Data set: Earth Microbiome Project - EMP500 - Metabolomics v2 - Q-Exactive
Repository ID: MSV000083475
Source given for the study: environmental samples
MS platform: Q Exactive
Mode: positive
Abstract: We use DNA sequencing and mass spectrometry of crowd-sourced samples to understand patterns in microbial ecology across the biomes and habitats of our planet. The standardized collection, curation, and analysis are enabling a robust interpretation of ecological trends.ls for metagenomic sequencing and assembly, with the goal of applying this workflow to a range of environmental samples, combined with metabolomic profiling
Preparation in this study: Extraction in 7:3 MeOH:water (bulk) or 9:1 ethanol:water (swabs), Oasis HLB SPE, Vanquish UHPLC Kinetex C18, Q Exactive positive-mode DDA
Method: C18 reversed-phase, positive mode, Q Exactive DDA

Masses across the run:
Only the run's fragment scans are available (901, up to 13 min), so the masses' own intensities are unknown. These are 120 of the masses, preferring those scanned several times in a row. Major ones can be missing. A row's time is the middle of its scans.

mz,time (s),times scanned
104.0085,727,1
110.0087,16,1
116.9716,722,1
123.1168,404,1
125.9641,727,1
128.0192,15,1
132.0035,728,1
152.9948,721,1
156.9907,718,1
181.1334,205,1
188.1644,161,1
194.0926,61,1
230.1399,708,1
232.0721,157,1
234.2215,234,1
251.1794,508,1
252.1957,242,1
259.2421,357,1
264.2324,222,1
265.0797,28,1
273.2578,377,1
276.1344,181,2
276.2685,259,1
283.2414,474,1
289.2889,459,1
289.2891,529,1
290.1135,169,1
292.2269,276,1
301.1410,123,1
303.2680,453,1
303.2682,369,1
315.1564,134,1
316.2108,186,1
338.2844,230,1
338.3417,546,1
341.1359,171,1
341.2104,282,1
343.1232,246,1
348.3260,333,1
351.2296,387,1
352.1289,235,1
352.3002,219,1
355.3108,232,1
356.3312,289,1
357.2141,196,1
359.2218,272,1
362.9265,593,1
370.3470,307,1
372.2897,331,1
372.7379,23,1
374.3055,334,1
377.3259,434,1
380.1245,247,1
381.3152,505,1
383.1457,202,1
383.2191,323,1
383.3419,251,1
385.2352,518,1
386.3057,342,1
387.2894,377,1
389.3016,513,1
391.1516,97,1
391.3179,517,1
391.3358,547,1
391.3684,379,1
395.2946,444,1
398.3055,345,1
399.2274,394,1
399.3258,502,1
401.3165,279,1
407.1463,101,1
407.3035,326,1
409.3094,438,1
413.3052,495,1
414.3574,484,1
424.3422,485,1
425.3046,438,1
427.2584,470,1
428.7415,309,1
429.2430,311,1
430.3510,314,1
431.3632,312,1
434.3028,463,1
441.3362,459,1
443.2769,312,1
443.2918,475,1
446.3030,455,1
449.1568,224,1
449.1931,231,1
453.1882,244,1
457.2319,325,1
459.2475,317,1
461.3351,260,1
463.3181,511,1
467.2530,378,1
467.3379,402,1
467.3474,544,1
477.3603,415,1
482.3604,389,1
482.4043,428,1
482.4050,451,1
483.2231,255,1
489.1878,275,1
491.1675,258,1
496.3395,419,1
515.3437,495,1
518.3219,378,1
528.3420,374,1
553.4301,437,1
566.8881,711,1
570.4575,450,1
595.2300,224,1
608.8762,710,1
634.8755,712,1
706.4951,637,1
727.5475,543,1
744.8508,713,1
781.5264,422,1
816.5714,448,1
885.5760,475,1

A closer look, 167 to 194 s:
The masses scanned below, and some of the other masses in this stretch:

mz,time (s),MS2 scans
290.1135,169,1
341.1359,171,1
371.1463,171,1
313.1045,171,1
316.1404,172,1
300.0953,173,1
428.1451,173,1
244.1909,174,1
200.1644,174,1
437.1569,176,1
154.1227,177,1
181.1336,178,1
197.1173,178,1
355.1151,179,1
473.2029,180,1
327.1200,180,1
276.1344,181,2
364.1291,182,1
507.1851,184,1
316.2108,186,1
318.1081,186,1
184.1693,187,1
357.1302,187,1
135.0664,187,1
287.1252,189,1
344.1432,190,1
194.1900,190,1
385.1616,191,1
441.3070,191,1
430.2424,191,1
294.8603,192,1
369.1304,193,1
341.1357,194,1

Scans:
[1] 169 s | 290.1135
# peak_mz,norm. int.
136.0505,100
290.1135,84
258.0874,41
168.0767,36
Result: C14H16N3O4+; most likely C14H15N3O4 as [M+H]+. No structure assigned.
Annotated peaks: 136.0505 C6H6N3O+ loss of C8H10O3 | 168.0767 C7H10N3O2+ loss of C7H6O2 | 258.0874 C13H12N3O3+ loss of CH4O | 290.1135 C14H16N3O4+ (precursor)

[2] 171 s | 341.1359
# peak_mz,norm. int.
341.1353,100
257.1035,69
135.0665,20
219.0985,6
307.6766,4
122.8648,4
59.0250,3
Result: C16H17N6O3+; most likely C16H16N6O3 as [M+H]+. No structure assigned.
Annotated peaks: 135.0665 C6H7N4+ | 219.0985 C9H11N6O+ loss of C7H6O2 | 257.1035 C13H13N4O2+ loss of C3H4N2O | 341.1353 C16H17N6O3+ (precursor)
Structure candidates for C16H16N6O3 [M+H]+, most likely first: clathridimine, CN1C(=N)NC(=Nc2nc(Cc3ccc4c(c3)OCO4)cn2C)C1=O 0.14 | Cc1noc(CNc2ncc(Cc3ccc4c(c3)OCO4)c(N)n2)n1 (in silico) 0.05 | something else 0.81

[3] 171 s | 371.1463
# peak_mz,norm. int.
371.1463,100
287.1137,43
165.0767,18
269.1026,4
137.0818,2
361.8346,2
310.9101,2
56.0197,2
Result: Small ions: 165.0767 C7H9N4O+, 137.0818 C6H9N4+. Candidate ion formulas, none certain: C17H19N6O4+, score 0.39. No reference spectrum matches.

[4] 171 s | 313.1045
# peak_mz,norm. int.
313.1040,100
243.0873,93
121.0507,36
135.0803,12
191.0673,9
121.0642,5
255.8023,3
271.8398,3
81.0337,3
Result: Tentative composition C16H18NaO5+. Another ion of the same compound would help confirm this.

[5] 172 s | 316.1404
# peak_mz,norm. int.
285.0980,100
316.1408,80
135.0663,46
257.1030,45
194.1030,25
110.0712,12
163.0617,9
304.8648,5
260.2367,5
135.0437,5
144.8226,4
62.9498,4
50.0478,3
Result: Composition C15H18N5O3+; not identified further.
Annotated peaks: 110.0712 C5H8N3+ | 135.0437 C8H7O2+ loss of C7H11N5O | 135.0663 C6H7N4+ loss of C9H11NO3 | 163.0617 C7H7N4O+ loss of C8H11NO2 | 194.1030 C8H12N5O+ loss of C7H6O2 | 257.1030 C13H13N4O2+ loss of C2H5NO | 285.0980 C14H13N4O3+ loss of CH5N | 316.1408 C15H18N5O3+ (precursor)

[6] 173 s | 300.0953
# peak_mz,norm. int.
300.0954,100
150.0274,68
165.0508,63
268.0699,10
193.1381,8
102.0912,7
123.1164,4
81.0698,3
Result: Tentative composition C13H15N3NaO4+.
Annotated peaks: 81.0698 C6H9+ | 102.0912 C5H12NO+ loss of C8H3N2NaO3 | 150.0274 C4H5N3NaO2+ loss of C9H10O2 | 268.0699 C12H11N3NaO3+ loss of CH4O | 300.0954 C13H15N3NaO4+ (precursor)

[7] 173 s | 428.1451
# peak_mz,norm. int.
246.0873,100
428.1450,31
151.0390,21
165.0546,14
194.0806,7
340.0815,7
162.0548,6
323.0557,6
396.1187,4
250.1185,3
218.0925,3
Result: Tentative composition C21H22N3O7+.
Annotated peaks: 151.0390 C8H7O3+ | 162.0548 C9H8NO2+ | 165.0546 C9H9O3+ | 194.0806 C10H12NO3+ | 246.0873 C12H12N3O3+ loss of C9H10O4 | 323.0557 C18H11O6+ loss of C3H11N3O | 340.0815 C18H14NO6+ loss of C3H8N2O | 396.1187 C20H18N3O6+ loss of CH4O | 428.1450 C21H22N3O7+ (precursor)

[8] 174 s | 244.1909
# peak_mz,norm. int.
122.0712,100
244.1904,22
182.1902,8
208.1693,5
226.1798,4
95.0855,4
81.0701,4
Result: Tentative composition C13H26NO3+.

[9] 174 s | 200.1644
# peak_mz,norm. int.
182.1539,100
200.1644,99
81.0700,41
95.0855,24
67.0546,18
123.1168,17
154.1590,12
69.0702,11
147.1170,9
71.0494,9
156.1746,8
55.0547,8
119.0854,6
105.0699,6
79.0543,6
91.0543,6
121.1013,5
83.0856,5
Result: C11H22NO2+; most likely C11H21NO2 as [M+H]+. No structure assigned.
Annotated peaks: 55.0547 C4H7+ loss of C7H15NO2 | 67.0546 C5H7+ loss of C6H15NO2 | 69.0702 C5H9+ loss of C6H13NO2 | 71.0494 C4H7O+ loss of C7H15NO | 79.0543 C6H7+ | 81.0700 C6H9+ loss of C5H13NO2 | 83.0856 C6H11+ loss of C5H11NO2 | 91.0543 C7H7+ | 95.0855 C7H11+ loss of C4H11NO2 | 105.0699 C8H9+ | 119.0854 C9H11+ | 123.1168 C9H15+ loss of C2H7NO2 | 147.1170 C11H15+ loss of 2 H2O + NH3 | 154.1590 C10H20N+ loss of CH2O2 | 156.1746 C10H22N+ loss of CO2 | 182.1539 C11H20NO+ loss of H2O | 200.1644 C11H22NO2+ (precursor)
Structure candidates, most likely first: 11-iminoundecanoic acid, N=CCCCCCCCCCC(=O)O as [M+H]+ 0.25 | 11-amino-10-hydroxyundecanoic acid, NCC(O)CCCCCCCCC(=O)O as [M+H-H2O]+ 0.08 | something else 0.67

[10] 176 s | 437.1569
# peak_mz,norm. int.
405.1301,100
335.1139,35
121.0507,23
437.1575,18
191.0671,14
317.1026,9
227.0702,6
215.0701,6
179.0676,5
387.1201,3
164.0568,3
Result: Tentative composition C21H21N6O5+.
Annotated peaks: 121.0507 C5H5N4+ | 179.0676 C6H7N6O+ | 215.0701 C13H11O3+ | 227.0702 C14H11O3+ | 317.1026 C18H13N4O2+ loss of C3H8N2O3 | 335.1139 C18H15N4O3+ loss of C3H6N2O2 | 405.1301 C20H17N6O4+ loss of CH4O | 437.1575 C21H21N6O5+ (precursor)

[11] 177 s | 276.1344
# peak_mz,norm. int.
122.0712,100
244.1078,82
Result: Tentative composition C14H18N3O3+.
Annotated peaks: 122.0712 C6H8N3+ loss of C8H10O3 | 244.1078 C13H14N3O2+ loss of CH4O

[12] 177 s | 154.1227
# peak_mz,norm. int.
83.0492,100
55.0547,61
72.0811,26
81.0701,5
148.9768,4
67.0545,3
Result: Composition C9H16NO+; not identified further.
Annotated peaks: 55.0547 C4H7+ loss of C5H9NO | 72.0811 C4H10N+ loss of C5H6O | 81.0701 C6H9+ loss of C3H7NO | 83.0492 C5H7O+ loss of C4H9N

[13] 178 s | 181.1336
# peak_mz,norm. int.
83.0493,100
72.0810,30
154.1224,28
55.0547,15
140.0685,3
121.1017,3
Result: Composition C10H17N2O+; not identified further.
Annotated peaks: 55.0547 C4H7+ loss of C6H10N2O | 72.0810 C4H10N+ loss of C6H7NO | 83.0493 C5H7O+ loss of C5H10N2 | 154.1224 C9H16NO+ loss of HCN

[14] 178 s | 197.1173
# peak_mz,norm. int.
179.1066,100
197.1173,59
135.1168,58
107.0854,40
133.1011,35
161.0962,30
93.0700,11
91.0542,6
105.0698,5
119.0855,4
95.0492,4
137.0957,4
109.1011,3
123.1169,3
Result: Putatively Loliolide (C11H16O3, [M+H]+): CC1(C)CC(O)CC2(C)OC(=O)C=C12.
Annotated peaks: 91.0542 C7H7+ loss of C4H10O3 | 93.0700 C7H9+ loss of C4H8O3 | 95.0492 C6H7O+ loss of C5H10O2 | 105.0698 C8H9+ loss of C3H8O3 | 107.0854 C8H11+ loss of C3H6O3 | 109.1011 C8H13+ loss of C3H4O3 | 119.0855 C9H11+ loss of C2H6O3 | 123.1169 C9H15+ loss of C2H2O3 | 133.1011 C10H13+ loss of CH2O2 + H2O | 135.1168 C10H15+ loss of CH2O3 | 137.0957 C9H13O+ loss of C2H4O2 | 161.0962 C11H13O+ loss of 2 H2O | 179.1066 C11H15O2+ loss of H2O | 197.1173 C11H17O3+ (precursor)

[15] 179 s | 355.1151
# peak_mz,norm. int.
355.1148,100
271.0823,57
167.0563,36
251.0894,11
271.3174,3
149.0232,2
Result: Small ions: 167.0563 C6H7N4O2+. Candidate ion formulas, none certain: C16H15N6O4+, score 0.36. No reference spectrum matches.

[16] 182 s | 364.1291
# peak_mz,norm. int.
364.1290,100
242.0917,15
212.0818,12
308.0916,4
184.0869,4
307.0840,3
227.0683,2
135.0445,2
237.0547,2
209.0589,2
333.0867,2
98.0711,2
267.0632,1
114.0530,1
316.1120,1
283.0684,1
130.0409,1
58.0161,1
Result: Composition C20H18N3O4+; not identified further. Likely class: Benzodioxoles.
Annotated peaks: 98.0711 C4H8N3+ | 135.0445 C8H7O2+ | 184.0869 C11H10N3+ loss of C9H8O4 | 209.0589 C14H9O2+ loss of C6H9N3O2 | 212.0818 C12H10N3O+ loss of C8H8O3 | 227.0683 C12H9N3O2+• | 237.0547 C15H9O3+ loss of C5H9N3O | 242.0917 C13H12N3O2+ loss of C7H6O2 | 307.0840 C18H13NO4+• | 308.0916 C18H14NO4+ loss of C2H4N2 | 333.0867 C19H13N2O4+ loss of CH5N | 364.1290 C20H18N3O4+ (precursor)

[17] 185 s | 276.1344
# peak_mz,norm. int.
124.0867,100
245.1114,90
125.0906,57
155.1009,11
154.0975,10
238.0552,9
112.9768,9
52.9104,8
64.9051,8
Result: Composition C14H18N3O3+; not identified further. A better scan would help confirm this.

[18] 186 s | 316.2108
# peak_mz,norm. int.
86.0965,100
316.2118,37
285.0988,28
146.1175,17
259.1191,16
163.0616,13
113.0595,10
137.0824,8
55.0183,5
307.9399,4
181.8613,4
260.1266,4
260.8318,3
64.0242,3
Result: C16H30NO5+; most likely C16H29NO5 as [M+H]+. No structure assigned. A better scan would help confirm this.
Annotated peaks: 55.0183 C3H3O+ | 86.0965 C5H12N+ | 113.0595 C6H9O2+ | 146.1175 C7H16NO2+ loss of C9H14O3 | 316.2118 C16H30NO5+ (precursor)
Structure candidates for C16H29NO5 [M+H]+, most likely first: CC(C)CC(NC(=O)CCCCCCCCC(=O)O)C(=O)O (in silico) 0.08 | CCC(C)C(NC(=O)CCCCCCCCC(=O)O)C(=O)O (in silico) 0.04 | something else 0.88

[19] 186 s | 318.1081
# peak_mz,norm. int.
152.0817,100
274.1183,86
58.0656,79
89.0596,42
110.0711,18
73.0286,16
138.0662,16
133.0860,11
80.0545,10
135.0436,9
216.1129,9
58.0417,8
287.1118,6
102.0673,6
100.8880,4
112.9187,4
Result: Mass differences fit CO2 to 274.1183. Candidate ion formulas, none certain: C15H16N3O5+, score 0.87. The first would be C15H15N3O5 as [M+H]+. Assuming C15H16N3O5+: assigned product ions: 274.1183 C14H16N3O3+, 216.1129 C12H14N3O+, 152.0817 C7H10N3O+, 138.0662 C6H8N3O+, 135.0436 C8H7O2+, 110.0711 C5H8N3+, 89.0596 C4H9O2+, 73.0286 C3H5O2+, 58.0656 C3H8N+. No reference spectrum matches.

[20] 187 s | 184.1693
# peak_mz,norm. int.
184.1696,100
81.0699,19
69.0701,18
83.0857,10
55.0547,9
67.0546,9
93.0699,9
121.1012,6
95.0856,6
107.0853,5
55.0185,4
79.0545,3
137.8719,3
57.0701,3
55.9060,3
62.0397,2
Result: Composition C11H22NO+; not identified further.
Annotated peaks: 55.0185 C3H3O+ loss of C8H19N | 55.0547 C4H7+ loss of C7H15NO | 57.0701 C4H9+ loss of C7H13NO | 67.0546 C5H7+ loss of C6H15NO | 69.0701 C5H9+ loss of C6H13NO | 79.0545 C6H7+ | 81.0699 C6H9+ loss of C5H13NO | 83.0857 C6H11+ loss of C5H11NO | 93.0699 C7H9+ | 95.0856 C7H11+ loss of C4H11NO | 107.0853 C8H11+ | 184.1696 C11H22NO+ (precursor)

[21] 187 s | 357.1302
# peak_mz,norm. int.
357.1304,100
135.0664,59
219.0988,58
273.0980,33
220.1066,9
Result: Small ions: 135.0664 C6H7N4+. Candidate ion formulas, none certain: C16H17N6O4+, score 0.46. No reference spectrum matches.

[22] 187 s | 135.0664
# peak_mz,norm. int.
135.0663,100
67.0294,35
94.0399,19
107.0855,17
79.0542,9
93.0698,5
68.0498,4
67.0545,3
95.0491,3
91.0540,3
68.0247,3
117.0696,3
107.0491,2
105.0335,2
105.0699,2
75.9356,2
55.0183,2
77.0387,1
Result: Composition C6H7N4+; not identified further.
Annotated peaks: 67.0294 C3H3N2+ loss of C3H4N2 | 68.0498 C4H6N+ loss of C2HN3 | 94.0399 C4H4N3+ loss of C2H3N | 135.0663 C6H7N4+ (precursor)

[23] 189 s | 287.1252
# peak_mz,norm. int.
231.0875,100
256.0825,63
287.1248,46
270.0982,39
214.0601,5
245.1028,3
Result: Tentative composition C13H15N6O2+.
Annotated peaks: 231.0875 C11H11N4O2+ loss of C2H4N2 | 256.0825 C12H10N5O2+ loss of CH5N | 270.0982 C13H12N5O2+ loss of NH3 | 287.1248 C13H15N6O2+ (precursor)

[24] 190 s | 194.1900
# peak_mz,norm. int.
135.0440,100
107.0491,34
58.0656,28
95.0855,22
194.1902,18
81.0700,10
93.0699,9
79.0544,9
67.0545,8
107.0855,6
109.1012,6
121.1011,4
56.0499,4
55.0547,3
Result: C13H24N+; most likely C13H23N as [M+H]+. No structure assigned.

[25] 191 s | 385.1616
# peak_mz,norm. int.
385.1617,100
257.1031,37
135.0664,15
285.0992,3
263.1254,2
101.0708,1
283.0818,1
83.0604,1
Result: Tentative composition C18H21N6O4+.
Annotated peaks: 135.0664 C6H7N4+ | 257.1031 C13H13N4O2+ loss of C5H8N2O2 | 263.1254 C11H15N6O2+ loss of C7H6O2 | 385.1617 C18H21N6O4+ (precursor)

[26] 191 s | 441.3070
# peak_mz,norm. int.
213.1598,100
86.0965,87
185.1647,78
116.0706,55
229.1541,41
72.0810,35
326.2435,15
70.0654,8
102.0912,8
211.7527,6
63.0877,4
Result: C22H41N4O5+; most likely C22H40N4O5 as [M+H]+. No structure assigned.
Annotated peaks: 70.0654 C4H8N+ | 72.0810 C4H10N+ | 86.0965 C5H12N+ | 102.0912 C5H12NO+ | 116.0706 C5H10NO2+ | 185.1647 C10H21N2O+ | 213.1598 C11H21N2O2+ | 229.1541 C11H21N2O3+ | 326.2435 C17H32N3O3+ loss of C5H9NO2

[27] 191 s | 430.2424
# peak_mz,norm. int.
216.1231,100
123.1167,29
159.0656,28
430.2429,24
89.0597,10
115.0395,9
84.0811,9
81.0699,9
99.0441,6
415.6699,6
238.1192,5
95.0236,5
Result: Likely COC(=O)CCC(=O)OCCN1C(C)(C)CC(OC(=O)CCC(=O)OC)CC1(C)C (C21H35NO8, [M+H]+).
Annotated peaks: 81.0699 C6H9+ | 84.0811 C5H10N+ tetrahydropyridinium (piperidine type) | 89.0597 C4H9O2+ | 99.0441 C5H7O2+ | 115.0395 C5H7O3+ | 123.1167 C9H15+ | 159.0656 C7H11O4+ | 216.1231 C10H18NO4+ | 430.2429 C21H36NO8+ (precursor)
Structure candidates for C21H35NO8 [M+H]+, most likely first: COC(=O)CCC(=O)OCCN1C(C)(C)CC(OC(=O)CCC(=O)OC)CC1(C)C 0.76 | something else 0.24

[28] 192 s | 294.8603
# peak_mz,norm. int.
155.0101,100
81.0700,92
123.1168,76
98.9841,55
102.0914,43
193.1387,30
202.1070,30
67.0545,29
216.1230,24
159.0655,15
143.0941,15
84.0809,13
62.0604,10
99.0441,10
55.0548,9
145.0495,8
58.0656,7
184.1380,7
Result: Small ions: 84.0809 C5H10N+, 81.0700 C6H9+, 67.0545 C5H7+, 62.0604 C2H8NO+, 58.0656 C3H8N+. Formula: undetermined. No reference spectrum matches.

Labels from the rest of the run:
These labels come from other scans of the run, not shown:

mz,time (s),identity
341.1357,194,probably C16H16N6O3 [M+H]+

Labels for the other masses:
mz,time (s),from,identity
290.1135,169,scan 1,probably C14H15N3O4 [M+H]+
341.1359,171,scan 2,probably C16H16N6O3 [M+H]+
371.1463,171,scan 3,unknown
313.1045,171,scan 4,tentatively C16H18NaO5+
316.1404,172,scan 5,C15H18N5O3+
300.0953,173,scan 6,tentatively C13H15N3NaO4+
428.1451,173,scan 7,tentatively C21H22N3O7+
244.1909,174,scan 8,tentatively C13H26NO3+
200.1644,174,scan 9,probably C11H21NO2 [M+H]+
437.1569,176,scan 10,tentatively C21H21N6O5+
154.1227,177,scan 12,C9H16NO+
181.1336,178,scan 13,C10H17N2O+
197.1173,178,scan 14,"putatively Loliolide, C11H16O3 [M+H]+"
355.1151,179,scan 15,unknown
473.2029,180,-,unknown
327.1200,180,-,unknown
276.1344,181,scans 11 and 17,tentatively C14H18N3O3+
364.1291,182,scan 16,C20H18N3O4+
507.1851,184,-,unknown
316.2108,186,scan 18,probably C16H29NO5 [M+H]+
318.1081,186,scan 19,unknown
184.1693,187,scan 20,C11H22NO+
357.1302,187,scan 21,unknown
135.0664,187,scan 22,C6H7N4+
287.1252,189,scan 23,tentatively C13H15N6O2+
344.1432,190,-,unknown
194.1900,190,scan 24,probably C13H23N [M+H]+
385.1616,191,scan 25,tentatively C18H21N6O4+
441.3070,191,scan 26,probably C22H40N4O5 [M+H]+
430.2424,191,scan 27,"likely COC(=O)CCC(=O)OCCN1C(C)(C)CC(OC(=O)CCC(=O)OC)CC1(C)C, C21H35NO8 [M+H]+, usually a lab contaminant"
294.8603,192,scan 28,unknown
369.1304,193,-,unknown